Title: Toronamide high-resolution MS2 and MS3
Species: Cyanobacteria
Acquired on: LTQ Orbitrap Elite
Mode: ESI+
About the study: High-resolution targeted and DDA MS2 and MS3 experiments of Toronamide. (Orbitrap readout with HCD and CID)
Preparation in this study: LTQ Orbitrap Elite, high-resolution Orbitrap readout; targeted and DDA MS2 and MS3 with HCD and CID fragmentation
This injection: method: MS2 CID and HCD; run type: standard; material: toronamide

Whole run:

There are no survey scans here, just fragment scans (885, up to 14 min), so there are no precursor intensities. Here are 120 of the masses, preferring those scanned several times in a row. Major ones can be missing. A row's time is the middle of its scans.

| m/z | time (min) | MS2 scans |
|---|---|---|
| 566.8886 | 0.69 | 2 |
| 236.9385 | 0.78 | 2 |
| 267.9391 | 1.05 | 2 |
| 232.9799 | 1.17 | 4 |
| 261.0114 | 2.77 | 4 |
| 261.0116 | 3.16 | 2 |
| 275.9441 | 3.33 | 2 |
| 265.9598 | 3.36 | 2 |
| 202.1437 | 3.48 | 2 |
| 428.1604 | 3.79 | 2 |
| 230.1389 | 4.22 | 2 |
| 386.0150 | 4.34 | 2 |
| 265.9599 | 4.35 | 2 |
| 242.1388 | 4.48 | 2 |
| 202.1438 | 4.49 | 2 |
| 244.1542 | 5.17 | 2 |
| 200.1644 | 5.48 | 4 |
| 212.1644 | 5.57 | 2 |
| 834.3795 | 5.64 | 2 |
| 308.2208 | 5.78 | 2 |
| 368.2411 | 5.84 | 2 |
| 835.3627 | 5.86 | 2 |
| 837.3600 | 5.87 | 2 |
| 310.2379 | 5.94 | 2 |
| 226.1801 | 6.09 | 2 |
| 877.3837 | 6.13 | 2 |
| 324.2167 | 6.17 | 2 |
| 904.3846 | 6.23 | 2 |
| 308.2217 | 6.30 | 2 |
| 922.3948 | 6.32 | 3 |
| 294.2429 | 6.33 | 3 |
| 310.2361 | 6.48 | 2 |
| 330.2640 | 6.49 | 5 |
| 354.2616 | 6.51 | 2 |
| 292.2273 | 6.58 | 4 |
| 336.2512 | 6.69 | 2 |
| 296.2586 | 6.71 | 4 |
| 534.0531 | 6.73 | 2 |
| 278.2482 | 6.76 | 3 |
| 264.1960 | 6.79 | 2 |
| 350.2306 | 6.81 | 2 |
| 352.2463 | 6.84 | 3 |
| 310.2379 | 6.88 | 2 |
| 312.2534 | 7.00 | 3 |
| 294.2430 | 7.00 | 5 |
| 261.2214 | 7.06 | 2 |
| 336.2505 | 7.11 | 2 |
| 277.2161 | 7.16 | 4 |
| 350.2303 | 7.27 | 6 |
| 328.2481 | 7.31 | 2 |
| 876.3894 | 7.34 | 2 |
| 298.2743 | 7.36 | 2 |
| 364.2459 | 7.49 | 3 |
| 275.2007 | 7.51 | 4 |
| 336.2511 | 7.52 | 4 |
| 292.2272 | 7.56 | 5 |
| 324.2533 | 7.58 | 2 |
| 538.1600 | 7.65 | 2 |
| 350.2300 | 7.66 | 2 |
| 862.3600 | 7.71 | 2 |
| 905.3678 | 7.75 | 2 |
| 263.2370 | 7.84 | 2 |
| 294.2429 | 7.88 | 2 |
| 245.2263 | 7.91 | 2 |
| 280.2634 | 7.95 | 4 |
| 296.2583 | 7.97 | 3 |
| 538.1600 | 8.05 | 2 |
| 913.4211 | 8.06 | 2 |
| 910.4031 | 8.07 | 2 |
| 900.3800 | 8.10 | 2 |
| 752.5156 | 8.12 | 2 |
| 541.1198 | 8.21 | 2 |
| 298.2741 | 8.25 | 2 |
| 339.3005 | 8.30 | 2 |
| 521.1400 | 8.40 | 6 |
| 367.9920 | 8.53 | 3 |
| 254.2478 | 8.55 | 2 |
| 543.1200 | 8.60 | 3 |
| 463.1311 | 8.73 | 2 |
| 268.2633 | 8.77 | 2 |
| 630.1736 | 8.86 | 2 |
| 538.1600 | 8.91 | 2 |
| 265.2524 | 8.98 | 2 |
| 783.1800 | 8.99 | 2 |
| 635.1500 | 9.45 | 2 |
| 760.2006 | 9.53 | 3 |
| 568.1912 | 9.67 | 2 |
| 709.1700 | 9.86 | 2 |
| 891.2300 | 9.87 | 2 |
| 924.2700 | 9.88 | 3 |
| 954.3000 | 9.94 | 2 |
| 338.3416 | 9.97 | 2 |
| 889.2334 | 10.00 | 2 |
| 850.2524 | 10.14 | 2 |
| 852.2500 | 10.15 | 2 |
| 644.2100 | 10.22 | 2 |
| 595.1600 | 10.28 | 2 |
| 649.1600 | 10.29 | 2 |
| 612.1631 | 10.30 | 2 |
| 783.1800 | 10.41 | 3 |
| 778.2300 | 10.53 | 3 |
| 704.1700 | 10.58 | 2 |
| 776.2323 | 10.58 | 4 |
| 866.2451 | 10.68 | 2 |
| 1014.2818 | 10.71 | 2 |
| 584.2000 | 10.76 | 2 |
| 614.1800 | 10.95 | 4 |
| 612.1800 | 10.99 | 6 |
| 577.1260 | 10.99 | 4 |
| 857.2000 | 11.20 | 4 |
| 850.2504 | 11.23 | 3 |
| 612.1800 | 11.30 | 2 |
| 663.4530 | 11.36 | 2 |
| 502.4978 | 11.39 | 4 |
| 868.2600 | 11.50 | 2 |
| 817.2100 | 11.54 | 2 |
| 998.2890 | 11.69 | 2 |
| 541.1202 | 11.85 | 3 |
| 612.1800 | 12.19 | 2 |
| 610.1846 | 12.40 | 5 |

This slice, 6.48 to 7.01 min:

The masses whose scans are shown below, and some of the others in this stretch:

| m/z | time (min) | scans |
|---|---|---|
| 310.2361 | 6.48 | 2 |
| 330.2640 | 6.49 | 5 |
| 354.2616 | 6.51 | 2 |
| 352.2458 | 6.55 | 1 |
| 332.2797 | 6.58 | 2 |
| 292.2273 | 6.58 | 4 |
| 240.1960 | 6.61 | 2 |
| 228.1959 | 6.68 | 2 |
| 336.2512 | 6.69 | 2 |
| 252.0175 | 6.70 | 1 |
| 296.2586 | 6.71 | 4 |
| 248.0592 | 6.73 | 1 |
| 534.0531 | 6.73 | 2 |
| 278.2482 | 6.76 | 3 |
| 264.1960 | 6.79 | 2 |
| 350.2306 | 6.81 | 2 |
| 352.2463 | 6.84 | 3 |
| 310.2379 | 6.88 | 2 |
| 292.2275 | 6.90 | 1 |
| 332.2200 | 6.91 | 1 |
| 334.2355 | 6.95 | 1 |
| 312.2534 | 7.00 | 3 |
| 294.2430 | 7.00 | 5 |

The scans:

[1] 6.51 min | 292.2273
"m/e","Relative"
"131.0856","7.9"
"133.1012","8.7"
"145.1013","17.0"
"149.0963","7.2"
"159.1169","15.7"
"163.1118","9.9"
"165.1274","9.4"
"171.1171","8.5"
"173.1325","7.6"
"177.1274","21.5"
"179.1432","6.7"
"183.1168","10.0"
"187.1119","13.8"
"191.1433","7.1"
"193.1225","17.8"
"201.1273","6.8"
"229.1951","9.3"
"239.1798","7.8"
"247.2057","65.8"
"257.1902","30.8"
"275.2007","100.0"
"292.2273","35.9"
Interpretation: Ion formula C18H30NO2+; adduct and structure open.
Peak formulas, by exact mass:
  m/z 131.0856 C10H11+
  m/z 133.1012 C10H13+
  m/z 145.1013 C11H13+
  m/z 149.0963 C10H13O+
  m/z 159.1169 C12H15+
  m/z 163.1118 C11H15O+
  m/z 165.1274 C11H17O+
  m/z 173.1325 C13H17+
  m/z 177.1274 C12H17O+
  m/z 179.1432 C12H19O+
  m/z 191.1433 C13H19O+
  m/z 193.1225 C12H17O2+ (C6H13N lost)
  m/z 229.1951 C17H25+ (CH5NO2 lost)
  m/z 239.1798 C18H23+ (2 H2O + NH3 lost)
  m/z 247.2057 C17H27O+ (CH3NO lost)
  m/z 257.1902 C18H25O+ (H2O + NH3 lost)
  m/z 275.2007 C18H27O2+ (NH3 lost)
  m/z 292.2273 C18H30NO2+ precursor

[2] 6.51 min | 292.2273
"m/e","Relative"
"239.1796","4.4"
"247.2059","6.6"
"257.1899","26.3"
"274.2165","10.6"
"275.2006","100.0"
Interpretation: Ion formula C18H30NO2+; adduct and structure open.
Peak formulas, by exact mass:
  m/z 239.1796 C18H23+ (2 H2O + NH3 lost)
  m/z 247.2059 C17H27O+ (CH3NO lost)
  m/z 257.1899 C18H25O+ (H2O + NH3 lost)
  m/z 274.2165 C18H28NO+ (H2O lost)
  m/z 275.2006 C18H27O2+ (NH3 lost)

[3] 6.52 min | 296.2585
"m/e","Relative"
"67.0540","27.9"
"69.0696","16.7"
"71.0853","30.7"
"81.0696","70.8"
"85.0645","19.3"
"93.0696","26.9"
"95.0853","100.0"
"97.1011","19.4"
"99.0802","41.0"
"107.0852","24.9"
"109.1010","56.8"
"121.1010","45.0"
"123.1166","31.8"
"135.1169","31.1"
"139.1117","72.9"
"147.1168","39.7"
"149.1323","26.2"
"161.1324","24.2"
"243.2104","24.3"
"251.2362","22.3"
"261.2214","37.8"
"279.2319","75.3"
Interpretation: Ion formula C18H34NO2+; adduct and structure open.
Peak formulas, by exact mass:
  m/z 67.0540 C5H7+
  m/z 69.0696 C5H9+
  m/z 71.0853 C5H11+
  m/z 81.0696 C6H9+
  m/z 85.0645 C5H9O+
  m/z 93.0696 C7H9+
  m/z 95.0853 C7H11+
  m/z 97.1011 C7H13+
  m/z 99.0802 C6H11O+
  m/z 107.0852 C8H11+
  m/z 109.1010 C8H13+
  m/z 121.1010 C9H13+
  m/z 123.1166 C9H15+
  m/z 135.1169 C10H15+
  m/z 139.1117 C9H15O+
  m/z 147.1168 C11H15+
  m/z 149.1323 C11H17+
  m/z 161.1324 C12H17+
  m/z 243.2104 C18H27+ (2 H2O + NH3 lost)
  m/z 251.2362 C17H31O+ (CH3NO lost)
  m/z 261.2214 C18H29O+ (H2O + NH3 lost)
  m/z 279.2319 C18H31O2+ (NH3 lost)

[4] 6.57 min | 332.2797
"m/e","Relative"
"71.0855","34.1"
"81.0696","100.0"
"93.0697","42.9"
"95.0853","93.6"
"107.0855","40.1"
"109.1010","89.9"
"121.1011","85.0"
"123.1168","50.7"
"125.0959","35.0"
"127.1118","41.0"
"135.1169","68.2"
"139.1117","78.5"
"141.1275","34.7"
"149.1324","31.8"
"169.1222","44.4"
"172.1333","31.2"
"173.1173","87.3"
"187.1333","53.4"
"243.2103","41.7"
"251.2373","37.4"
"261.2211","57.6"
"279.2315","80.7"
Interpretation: Ion formula C18H38NO4+; adduct and structure open.
Peak formulas, by exact mass:
  m/z 71.0855 C5H11+
  m/z 81.0696 C6H9+
  m/z 93.0697 C7H9+
  m/z 95.0853 C7H11+
  m/z 107.0855 C8H11+
  m/z 109.1010 C8H13+
  m/z 121.1011 C9H13+
  m/z 123.1168 C9H15+
  m/z 125.0959 C8H13O+
  m/z 127.1118 C8H15O+
  m/z 135.1169 C10H15+
  m/z 139.1117 C9H15O+
  m/z 141.1275 C9H17O+
  m/z 149.1324 C11H17+
  m/z 169.1222 C10H17O2+
  m/z 172.1333 C9H18NO2+
  m/z 173.1173 C9H17O3+
  m/z 187.1333 C10H19O3+
  m/z 243.2103 C18H27+
  m/z 251.2373 C17H31O+
  m/z 261.2211 C18H29O+
  m/z 279.2315 C18H31O2+ (2 H2O + NH3 lost)

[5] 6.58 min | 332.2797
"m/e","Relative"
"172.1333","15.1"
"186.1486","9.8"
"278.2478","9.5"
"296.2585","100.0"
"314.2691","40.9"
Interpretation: C18H38NO4+; most likely C18H37NO4 as [M+H]+. No structure assigned.
Peak formulas, by exact mass:
  m/z 172.1333 C9H18NO2+
  m/z 186.1486 C10H20NO2+
  m/z 278.2478 C18H32NO+ (3 H2O lost)
  m/z 296.2585 C18H34NO2+ (2 H2O lost)
  m/z 314.2691 C18H36NO3+ (H2O lost)

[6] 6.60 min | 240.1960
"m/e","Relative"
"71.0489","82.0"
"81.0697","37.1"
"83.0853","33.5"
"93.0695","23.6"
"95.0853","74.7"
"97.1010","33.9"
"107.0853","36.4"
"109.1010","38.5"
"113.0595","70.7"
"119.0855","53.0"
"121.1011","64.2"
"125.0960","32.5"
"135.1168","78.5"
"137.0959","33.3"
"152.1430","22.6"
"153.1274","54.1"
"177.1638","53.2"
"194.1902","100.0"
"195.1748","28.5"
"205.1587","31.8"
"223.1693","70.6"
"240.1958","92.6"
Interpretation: Ion formula C14H26NO2+; adduct and structure open.
Candidates, with the chance of each:
  11% 14-amino-14-oxotetradecanoic acid, NC(=O)CCCCCCCCCCCCC(=O)O as [M+H-H2O]+ (in silico)
  9% azacyclopentadecane-2,15-dione, O=C1CCCCCCCCCCCCC(=O)N1 as [M+H]+
  5% 13-cyanotridecanoic acid, N#CCCCCCCCCCCCCC(=O)O as [M+H]+
  75% something else
Peak formulas, by exact mass:
  m/z 71.0489 C4H7O+
  m/z 81.0697 C6H9+
  m/z 83.0853 C6H11+
  m/z 93.0695 C7H9+
  m/z 95.0853 C7H11+
  m/z 97.1010 C7H13+
  m/z 107.0853 C8H11+
  m/z 109.1010 C8H13+
  m/z 113.0595 C6H9O2+
  m/z 119.0855 C9H11+
  m/z 121.1011 C9H13+
  m/z 125.0960 C8H13O+
  m/z 135.1168 C10H15+
  m/z 137.0959 C9H13O+
  m/z 152.1430 C10H18N+ (C4H8O2 lost)
  m/z 153.1274 C10H17O+ (C4H9NO lost)
  m/z 177.1638 C13H21+ (CH5NO2 lost)
  m/z 194.1902 C13H24N+ (CH2O2 lost)
  m/z 195.1748 C13H23O+ (CH3NO lost)
  m/z 205.1587 C14H21O+ (H2O + NH3 lost)
  m/z 223.1693 C14H23O2+ (NH3 lost)
  m/z 240.1958 C14H26NO2+ precursor

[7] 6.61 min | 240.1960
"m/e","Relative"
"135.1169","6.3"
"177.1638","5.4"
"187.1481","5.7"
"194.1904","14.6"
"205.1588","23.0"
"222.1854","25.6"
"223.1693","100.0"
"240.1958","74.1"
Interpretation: Ion formula C14H26NO2+; adduct and structure open.
Peak formulas, by exact mass:
  m/z 135.1169 C10H15+
  m/z 177.1638 C13H21+ (CH5NO2 lost)
  m/z 187.1481 C14H19+ (2 H2O + NH3 lost)
  m/z 194.1904 C13H24N+ (CH2O2 lost)
  m/z 205.1588 C14H21O+ (H2O + NH3 lost)
  m/z 222.1854 C14H24NO+ (H2O lost)
  m/z 223.1693 C14H23O2+ (NH3 lost)
  m/z 240.1958 C14H26NO2+ precursor

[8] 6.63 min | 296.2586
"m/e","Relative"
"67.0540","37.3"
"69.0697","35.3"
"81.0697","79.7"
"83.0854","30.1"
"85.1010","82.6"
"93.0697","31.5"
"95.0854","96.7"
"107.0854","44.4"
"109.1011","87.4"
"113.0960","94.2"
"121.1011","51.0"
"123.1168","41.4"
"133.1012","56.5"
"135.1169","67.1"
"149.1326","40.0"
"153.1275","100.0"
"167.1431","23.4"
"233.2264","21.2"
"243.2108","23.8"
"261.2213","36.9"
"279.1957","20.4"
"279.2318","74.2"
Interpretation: Ion formula C18H34NO2+; adduct and structure open.
Peak formulas, by exact mass:
  m/z 67.0540 C5H7+
  m/z 69.0697 C5H9+
  m/z 81.0697 C6H9+
  m/z 83.0854 C6H11+
  m/z 85.1010 C6H13+
  m/z 93.0697 C7H9+
  m/z 95.0854 C7H11+
  m/z 107.0854 C8H11+
  m/z 109.1011 C8H13+
  m/z 113.0960 C7H13O+
  m/z 121.1011 C9H13+
  m/z 123.1168 C9H15+
  m/z 133.1012 C10H13+
  m/z 135.1169 C10H15+
  m/z 149.1326 C11H17+
  m/z 153.1275 C10H17O+
  m/z 167.1431 C11H19O+
  m/z 233.2264 C17H29+ (CH5NO2 lost)
  m/z 243.2108 C18H27+ (2 H2O + NH3 lost)
  m/z 261.2213 C18H29O+ (H2O + NH3 lost)
  m/z 279.2318 C18H31O2+ (NH3 lost)

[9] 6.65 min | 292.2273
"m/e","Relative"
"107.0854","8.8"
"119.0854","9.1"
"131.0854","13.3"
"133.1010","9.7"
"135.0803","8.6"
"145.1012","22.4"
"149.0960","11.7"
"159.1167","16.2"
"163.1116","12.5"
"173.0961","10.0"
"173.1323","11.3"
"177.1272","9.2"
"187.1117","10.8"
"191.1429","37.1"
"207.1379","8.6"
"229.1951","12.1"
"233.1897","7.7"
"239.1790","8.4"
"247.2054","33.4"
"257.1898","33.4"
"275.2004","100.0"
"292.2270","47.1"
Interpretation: Ion formula C18H30NO2+; adduct and structure open.
Peak formulas, by exact mass:
  m/z 107.0854 C8H11+
  m/z 119.0854 C9H11+
  m/z 131.0854 C10H11+
  m/z 133.1010 C10H13+
  m/z 135.0803 C9H11O+
  m/z 145.1012 C11H13+
  m/z 149.0960 C10H13O+
  m/z 159.1167 C12H15+
  m/z 163.1116 C11H15O+
  m/z 173.1323 C13H17+
  m/z 177.1272 C12H17O+
  m/z 191.1429 C13H19O+
  m/z 207.1379 C13H19O2+ (C5H11N lost)
  m/z 229.1951 C17H25+ (CH5NO2 lost)
  m/z 233.1897 C16H25O+ (C2H5NO lost)
  m/z 239.1790 C18H23+ (2 H2O + NH3 lost)
  m/z 247.2054 C17H27O+ (CH3NO lost)
  m/z 257.1898 C18H25O+ (H2O + NH3 lost)
  m/z 275.2004 C18H27O2+ (NH3 lost)
  m/z 292.2270 C18H30NO2+ precursor

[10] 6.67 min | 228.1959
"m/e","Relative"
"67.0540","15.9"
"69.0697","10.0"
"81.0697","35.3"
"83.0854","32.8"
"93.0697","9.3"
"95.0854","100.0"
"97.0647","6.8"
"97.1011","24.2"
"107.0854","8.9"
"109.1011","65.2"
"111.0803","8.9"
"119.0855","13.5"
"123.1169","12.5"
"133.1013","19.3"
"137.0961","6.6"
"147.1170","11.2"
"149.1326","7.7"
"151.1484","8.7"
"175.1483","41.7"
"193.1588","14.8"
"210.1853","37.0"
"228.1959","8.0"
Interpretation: Ion formula C13H26NO2+; adduct and structure open. Class: Fatty Acyls.
Peak formulas, by exact mass:
  m/z 67.0540 C5H7+
  m/z 69.0697 C5H9+
  m/z 81.0697 C6H9+
  m/z 83.0854 C6H11+
  m/z 93.0697 C7H9+
  m/z 95.0854 C7H11+
  m/z 97.0647 C6H9O+
  m/z 97.1011 C7H13+
  m/z 107.0854 C8H11+
  m/z 109.1011 C8H13+
  m/z 111.0803 C7H11O+
  m/z 119.0855 C9H11+
  m/z 123.1169 C9H15+
  m/z 133.1013 C10H13+
  m/z 147.1170 C11H15+
  m/z 149.1326 C11H17+
  m/z 151.1484 C11H19+ (C2H7NO2 lost)
  m/z 175.1483 C13H19+ (2 H2O + NH3 lost)
  m/z 193.1588 C13H21O+ (H2O + NH3 lost)
  m/z 210.1853 C13H24NO+ (H2O lost)
  m/z 228.1959 C13H26NO2+ precursor

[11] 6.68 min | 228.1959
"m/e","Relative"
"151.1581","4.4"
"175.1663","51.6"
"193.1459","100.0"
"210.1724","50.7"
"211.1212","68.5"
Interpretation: Ion formula C13H26NO2+; adduct and structure open. Much of the strong signal is not assigned to this ion.

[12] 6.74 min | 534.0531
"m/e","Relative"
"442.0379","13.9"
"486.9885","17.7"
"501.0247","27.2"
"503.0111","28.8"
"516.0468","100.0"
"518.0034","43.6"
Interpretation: Reads as inorganic or metal-containing ion. This scan alone may not settle the call.

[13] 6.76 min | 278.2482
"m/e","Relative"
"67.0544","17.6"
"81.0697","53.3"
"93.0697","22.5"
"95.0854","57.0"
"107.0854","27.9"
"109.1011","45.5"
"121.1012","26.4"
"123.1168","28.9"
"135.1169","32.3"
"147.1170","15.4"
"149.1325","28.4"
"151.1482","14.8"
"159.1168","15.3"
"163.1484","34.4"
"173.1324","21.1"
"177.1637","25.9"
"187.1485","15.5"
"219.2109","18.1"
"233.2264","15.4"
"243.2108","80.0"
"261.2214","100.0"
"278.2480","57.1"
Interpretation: Ion formula C18H32NO+; adduct and structure open.
Peak formulas, by exact mass:
  m/z 67.0544 C5H7+
  m/z 81.0697 C6H9+
  m/z 93.0697 C7H9+
  m/z 95.0854 C7H11+
  m/z 107.0854 C8H11+
  m/z 109.1011 C8H13+
  m/z 121.1012 C9H13+
  m/z 123.1168 C9H15+
  m/z 135.1169 C10H15+
  m/z 147.1170 C11H15+
  m/z 149.1325 C11H17+
  m/z 151.1482 C11H19+
  m/z 163.1484 C12H19+
  m/z 177.1637 C13H21+
  m/z 219.2109 C16H27+ (C2H5NO lost)
  m/z 233.2264 C17H29+ (CH3NO lost)
  m/z 243.2108 C18H27+ (H2O + NH3 lost)
  m/z 261.2214 C18H29O+ (NH3 lost)
  m/z 278.2480 C18H32NO+ precursor

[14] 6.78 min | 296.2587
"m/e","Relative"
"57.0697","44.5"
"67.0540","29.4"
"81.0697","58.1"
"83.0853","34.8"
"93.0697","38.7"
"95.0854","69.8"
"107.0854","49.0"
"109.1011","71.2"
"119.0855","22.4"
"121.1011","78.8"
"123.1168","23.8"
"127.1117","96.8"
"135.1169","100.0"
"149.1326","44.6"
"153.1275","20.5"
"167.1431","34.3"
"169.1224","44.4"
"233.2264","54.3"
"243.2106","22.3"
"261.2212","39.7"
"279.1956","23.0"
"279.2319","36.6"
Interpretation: Ion formula C18H34NO2+; adduct and structure open.
Peak formulas, by exact mass:
  m/z 57.0697 C4H9+
  m/z 67.0540 C5H7+
  m/z 81.0697 C6H9+
  m/z 83.0853 C6H11+
  m/z 93.0697 C7H9+
  m/z 95.0854 C7H11+
  m/z 107.0854 C8H11+
  m/z 109.1011 C8H13+
  m/z 119.0855 C9H11+
  m/z 121.1011 C9H13+
  m/z 123.1168 C9H15+
  m/z 127.1117 C8H15O+
  m/z 135.1169 C10H15+
  m/z 149.1326 C11H17+
  m/z 153.1275 C10H17O+
  m/z 167.1431 C11H19O+
  m/z 169.1224 C10H17O2+
  m/z 233.2264 C17H29+ (CH5NO2 lost)
  m/z 243.2106 C18H27+ (2 H2O + NH3 lost)
  m/z 261.2212 C18H29O+ (H2O + NH3 lost)
  m/z 279.2319 C18H31O2+ (NH3 lost)

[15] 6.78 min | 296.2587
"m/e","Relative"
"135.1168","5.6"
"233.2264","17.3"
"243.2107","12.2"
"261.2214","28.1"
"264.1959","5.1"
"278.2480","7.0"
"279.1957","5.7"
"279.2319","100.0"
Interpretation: Ion formula C18H34NO2+; adduct and structure open.
Peak formulas, by exact mass:
  m/z 135.1168 C10H15+
  m/z 233.2264 C17H29+ (CH5NO2 lost)
  m/z 243.2107 C18H27+ (2 H2O + NH3 lost)
  m/z 261.2214 C18H29O+ (H2O + NH3 lost)
  m/z 278.2480 C18H32NO+ (H2O lost)
  m/z 279.2319 C18H31O2+ (NH3 lost)

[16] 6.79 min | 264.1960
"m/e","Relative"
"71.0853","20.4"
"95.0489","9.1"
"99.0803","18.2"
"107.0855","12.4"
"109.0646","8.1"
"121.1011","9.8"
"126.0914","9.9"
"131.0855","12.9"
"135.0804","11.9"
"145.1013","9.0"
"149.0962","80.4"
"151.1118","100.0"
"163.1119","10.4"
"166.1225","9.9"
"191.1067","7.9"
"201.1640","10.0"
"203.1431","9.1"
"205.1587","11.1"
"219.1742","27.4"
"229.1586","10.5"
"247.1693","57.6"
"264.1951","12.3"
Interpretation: Ion formula C16H26NO2+; adduct and structure open.
Peak formulas, by exact mass:
  m/z 71.0853 C5H11+
  m/z 95.0489 C6H7O+
  m/z 99.0803 C6H11O+
  m/z 107.0855 C8H11+
  m/z 109.0646 C7H9O+
  m/z 121.1011 C9H13+
  m/z 126.0914 C7H12NO+
  m/z 131.0855 C10H11+
  m/z 135.0804 C9H11O+
  m/z 145.1013 C11H13+
  m/z 149.0962 C10H13O+
  m/z 151.1118 C10H15O+
  m/z 163.1119 C11H15O+
  m/z 166.1225 C10H16NO+ (C6H10O lost)
  m/z 191.1067 C12H15O2+ (C4H11N lost)
  m/z 201.1640 C15H21+ (CH5NO2 lost)
  m/z 203.1431 C14H19O+ (C2H7NO lost)
  m/z 205.1587 C14H21O+ (C2H5NO lost)
  m/z 219.1742 C15H23O+ (CH3NO lost)
  m/z 229.1586 C16H21O+ (H2O + NH3 lost)
  m/z 247.1693 C16H23O2+ (NH3 lost)
  m/z 264.1951 C16H26NO2+ precursor

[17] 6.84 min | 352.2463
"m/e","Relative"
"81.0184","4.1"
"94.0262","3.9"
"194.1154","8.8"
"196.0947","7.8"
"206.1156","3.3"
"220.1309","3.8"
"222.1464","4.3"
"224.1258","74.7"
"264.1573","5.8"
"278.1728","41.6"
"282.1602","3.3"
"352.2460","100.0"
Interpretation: Ion formula C18H35NNaO4+; adduct and structure open. This ion alone may not settle the call.
Peak formulas, by exact mass:
  m/z 94.0262 C3H5NNaO+
  m/z 194.1154 C9H17NNaO2+
  m/z 196.0947 C8H15NNaO3+
  m/z 206.1156 C10H17NNaO2+
  m/z 220.1309 C11H19NNaO2+
  m/z 222.1464 C11H21NNaO2+
  m/z 224.1258 C10H19NNaO3+
  m/z 264.1573 C13H23NNaO3+ (C5H12O lost)
  m/z 278.1728 C14H25NNaO3+ (C4H10O lost)
  m/z 352.2460 C18H35NNaO4+ precursor

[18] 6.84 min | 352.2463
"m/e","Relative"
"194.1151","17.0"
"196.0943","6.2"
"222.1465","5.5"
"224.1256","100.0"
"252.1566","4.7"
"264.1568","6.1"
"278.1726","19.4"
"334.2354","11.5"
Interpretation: Ion formula C18H35NNaO4+; adduct and structure open. This ion alone may not settle the call.
Peak formulas, by exact mass:
  m/z 194.1151 C9H17NNaO2+
  m/z 196.0943 C8H15NNaO3+
  m/z 222.1465 C11H21NNaO2+
  m/z 224.1256 C10H19NNaO3+
  m/z 252.1566 C12H23NNaO3+
  m/z 264.1568 C13H23NNaO3+ (C5H12O lost)
  m/z 278.1726 C14H25NNaO3+ (C4H10O lost)
  m/z 334.2354 C18H33NNaO3+ (H2O lost)

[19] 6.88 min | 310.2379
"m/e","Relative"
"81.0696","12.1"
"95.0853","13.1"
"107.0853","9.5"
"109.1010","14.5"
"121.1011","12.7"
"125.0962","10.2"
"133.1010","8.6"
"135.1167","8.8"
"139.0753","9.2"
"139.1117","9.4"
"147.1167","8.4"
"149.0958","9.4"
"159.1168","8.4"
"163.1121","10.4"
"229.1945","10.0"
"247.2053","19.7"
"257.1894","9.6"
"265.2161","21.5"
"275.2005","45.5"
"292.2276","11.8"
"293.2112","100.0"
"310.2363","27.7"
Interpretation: Ion formula C18H32NO3+; adduct and structure open.
Peak formulas, by exact mass:
  m/z 81.0696 C6H9+
  m/z 95.0853 C7H11+
  m/z 107.0853 C8H11+
  m/z 109.1010 C8H13+
  m/z 121.1011 C9H13+
  m/z 125.0962 C8H13O+
  m/z 133.1010 C10H13+
  m/z 135.1167 C10H15+
  m/z 139.0753 C8H11O2+
  m/z 139.1117 C9H15O+
  m/z 147.1167 C11H15+
  m/z 149.0958 C10H13O+
  m/z 159.1168 C12H15+
  m/z 163.1121 C11H15O+
  m/z 229.1945 C17H25+
  m/z 247.2053 C17H27O+ (CH5NO2 lost)
  m/z 257.1894 C18H25O+ (2 H2O + NH3 lost)
  m/z 265.2161 C17H29O2+ (CH3NO lost)
  m/z 275.2005 C18H27O2+ (H2O + NH3 lost)
  m/z 292.2276 C18H30NO2+ (H2O lost)
  m/z 293.2112 C18H29O3+ (NH3 lost)
  m/z 310.2363 C18H32NO3+ precursor

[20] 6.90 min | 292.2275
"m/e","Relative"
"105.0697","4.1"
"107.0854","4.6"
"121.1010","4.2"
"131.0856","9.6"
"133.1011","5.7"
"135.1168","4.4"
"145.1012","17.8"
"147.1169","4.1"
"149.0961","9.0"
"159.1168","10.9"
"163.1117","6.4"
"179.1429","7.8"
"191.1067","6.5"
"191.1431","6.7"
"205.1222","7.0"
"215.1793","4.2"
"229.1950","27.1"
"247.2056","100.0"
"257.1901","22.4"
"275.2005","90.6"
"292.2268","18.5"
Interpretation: Ion formula C18H30NO2+; adduct and structure open.
Peak formulas, by exact mass:
  m/z 105.0697 C8H9+
  m/z 107.0854 C8H11+
  m/z 121.1010 C9H13+
  m/z 131.0856 C10H11+
  m/z 133.1011 C10H13+
  m/z 135.1168 C10H15+
  m/z 145.1012 C11H13+
  m/z 147.1169 C11H15+
  m/z 149.0961 C10H13O+
  m/z 159.1168 C12H15+
  m/z 163.1117 C11H15O+
  m/z 179.1429 C12H19O+
  m/z 191.1067 C12H15O2+
  m/z 191.1431 C13H19O+
  m/z 205.1222 C13H17O2+ (C5H13N lost)
  m/z 215.1793 C16H23+ (C2H7NO2 lost)
  m/z 229.1950 C17H25+ (CH5NO2 lost)
  m/z 247.2056 C17H27O+ (CH3NO lost)
  m/z 257.1901 C18H25O+ (H2O + NH3 lost)
  m/z 275.2005 C18H27O2+ (NH3 lost)
  m/z 292.2268 C18H30NO2+ precursor

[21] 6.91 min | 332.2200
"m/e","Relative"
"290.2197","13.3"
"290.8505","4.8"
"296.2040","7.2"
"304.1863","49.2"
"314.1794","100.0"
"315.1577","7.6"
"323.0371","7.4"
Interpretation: Ion formula C18H31NNaO3+; adduct and structure open. This ion alone may not settle the call. Much of the strong signal is not assigned to this ion.

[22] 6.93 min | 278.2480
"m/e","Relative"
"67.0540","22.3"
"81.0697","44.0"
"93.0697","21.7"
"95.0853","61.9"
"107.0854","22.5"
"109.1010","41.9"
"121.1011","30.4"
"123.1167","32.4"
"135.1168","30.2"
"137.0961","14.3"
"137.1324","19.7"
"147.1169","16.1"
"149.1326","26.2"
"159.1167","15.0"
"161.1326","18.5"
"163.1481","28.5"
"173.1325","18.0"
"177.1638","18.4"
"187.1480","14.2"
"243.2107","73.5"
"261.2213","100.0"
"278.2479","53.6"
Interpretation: Ion formula C18H32NO+; adduct and structure open.
Peak formulas, by exact mass:
  m/z 67.0540 C5H7+
  m/z 81.0697 C6H9+
  m/z 93.0697 C7H9+
  m/z 95.0853 C7H11+
  m/z 107.0854 C8H11+
  m/z 109.1010 C8H13+
  m/z 121.1011 C9H13+
  m/z 123.1167 C9H15+
  m/z 135.1168 C10H15+
  m/z 137.0961 C9H13O+
  m/z 137.1324 C10H17+
  m/z 147.1169 C11H15+
  m/z 149.1326 C11H17+
  m/z 161.1326 C12H17+
  m/z 163.1481 C12H19+
  m/z 177.1638 C13H21+
  m/z 243.2107 C18H27+ (H2O + NH3 lost)
  m/z 261.2213 C18H29O+ (NH3 lost)
  m/z 278.2479 C18H32NO+ precursor

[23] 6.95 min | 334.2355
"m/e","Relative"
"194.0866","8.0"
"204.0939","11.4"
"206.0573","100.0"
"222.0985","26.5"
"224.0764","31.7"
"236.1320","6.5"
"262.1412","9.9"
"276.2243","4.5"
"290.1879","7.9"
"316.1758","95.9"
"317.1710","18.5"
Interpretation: Ion formula C18H33NNaO3+; adduct and structure open. This ion alone may not settle the call. Much of the strong signal is not assigned to this ion.

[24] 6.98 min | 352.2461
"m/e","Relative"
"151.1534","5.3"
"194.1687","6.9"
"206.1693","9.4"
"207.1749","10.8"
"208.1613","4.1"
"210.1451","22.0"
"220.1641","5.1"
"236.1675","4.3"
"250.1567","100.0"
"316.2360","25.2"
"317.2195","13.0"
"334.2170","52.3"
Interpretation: Ion formula C18H35NNaO4+; adduct and structure open. This scan alone may not settle the call.

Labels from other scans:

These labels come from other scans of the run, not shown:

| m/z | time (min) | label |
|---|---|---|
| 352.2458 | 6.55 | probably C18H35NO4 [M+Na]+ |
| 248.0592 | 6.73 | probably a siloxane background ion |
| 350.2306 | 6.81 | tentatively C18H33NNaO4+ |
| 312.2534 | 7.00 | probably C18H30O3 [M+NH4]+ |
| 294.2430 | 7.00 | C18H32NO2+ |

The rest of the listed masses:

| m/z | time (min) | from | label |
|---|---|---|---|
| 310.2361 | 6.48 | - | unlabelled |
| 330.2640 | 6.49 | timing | probably [M+H]+ of the molecule that gives 352.2458 (C18H35NO4) |
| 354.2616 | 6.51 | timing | probably [M+Na]+ of the molecule that gives 332.2797 (C18H37NO4) |
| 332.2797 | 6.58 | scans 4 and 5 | probably C18H37NO4 [M+H]+ |
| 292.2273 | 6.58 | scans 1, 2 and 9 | C18H30NO2+ |
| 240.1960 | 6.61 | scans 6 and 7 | C14H26NO2+ |
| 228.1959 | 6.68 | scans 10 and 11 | C13H26NO2+ |
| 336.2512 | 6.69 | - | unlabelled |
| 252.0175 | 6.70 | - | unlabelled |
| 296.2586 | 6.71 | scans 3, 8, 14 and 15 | C18H34NO2+ |
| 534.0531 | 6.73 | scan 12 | probably an inorganic or metal-containing ion |
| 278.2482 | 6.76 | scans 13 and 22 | C18H32NO+ |
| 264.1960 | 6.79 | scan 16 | C16H26NO2+ |
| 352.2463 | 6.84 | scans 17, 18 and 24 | probably C18H35NNaO4+ |
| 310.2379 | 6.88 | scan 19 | C18H32NO3+ |
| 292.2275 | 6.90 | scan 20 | C18H30NO2+ |
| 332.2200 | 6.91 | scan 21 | probably C18H31NNaO3+ (the spectrum may be mixed) |
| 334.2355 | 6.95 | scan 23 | probably C18H33NNaO3+ (the spectrum may be mixed) |

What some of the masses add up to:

- At 6.55 min, 2 masses probably come from one molecule, C18H35NO4: 352.2458 [M+Na]+ and 330.2640 [M+H]+.
- At 6.58 min, 2 masses probably come from one molecule, C18H37NO4: 332.2797 [M+H]+ and 354.2616 [M+Na]+.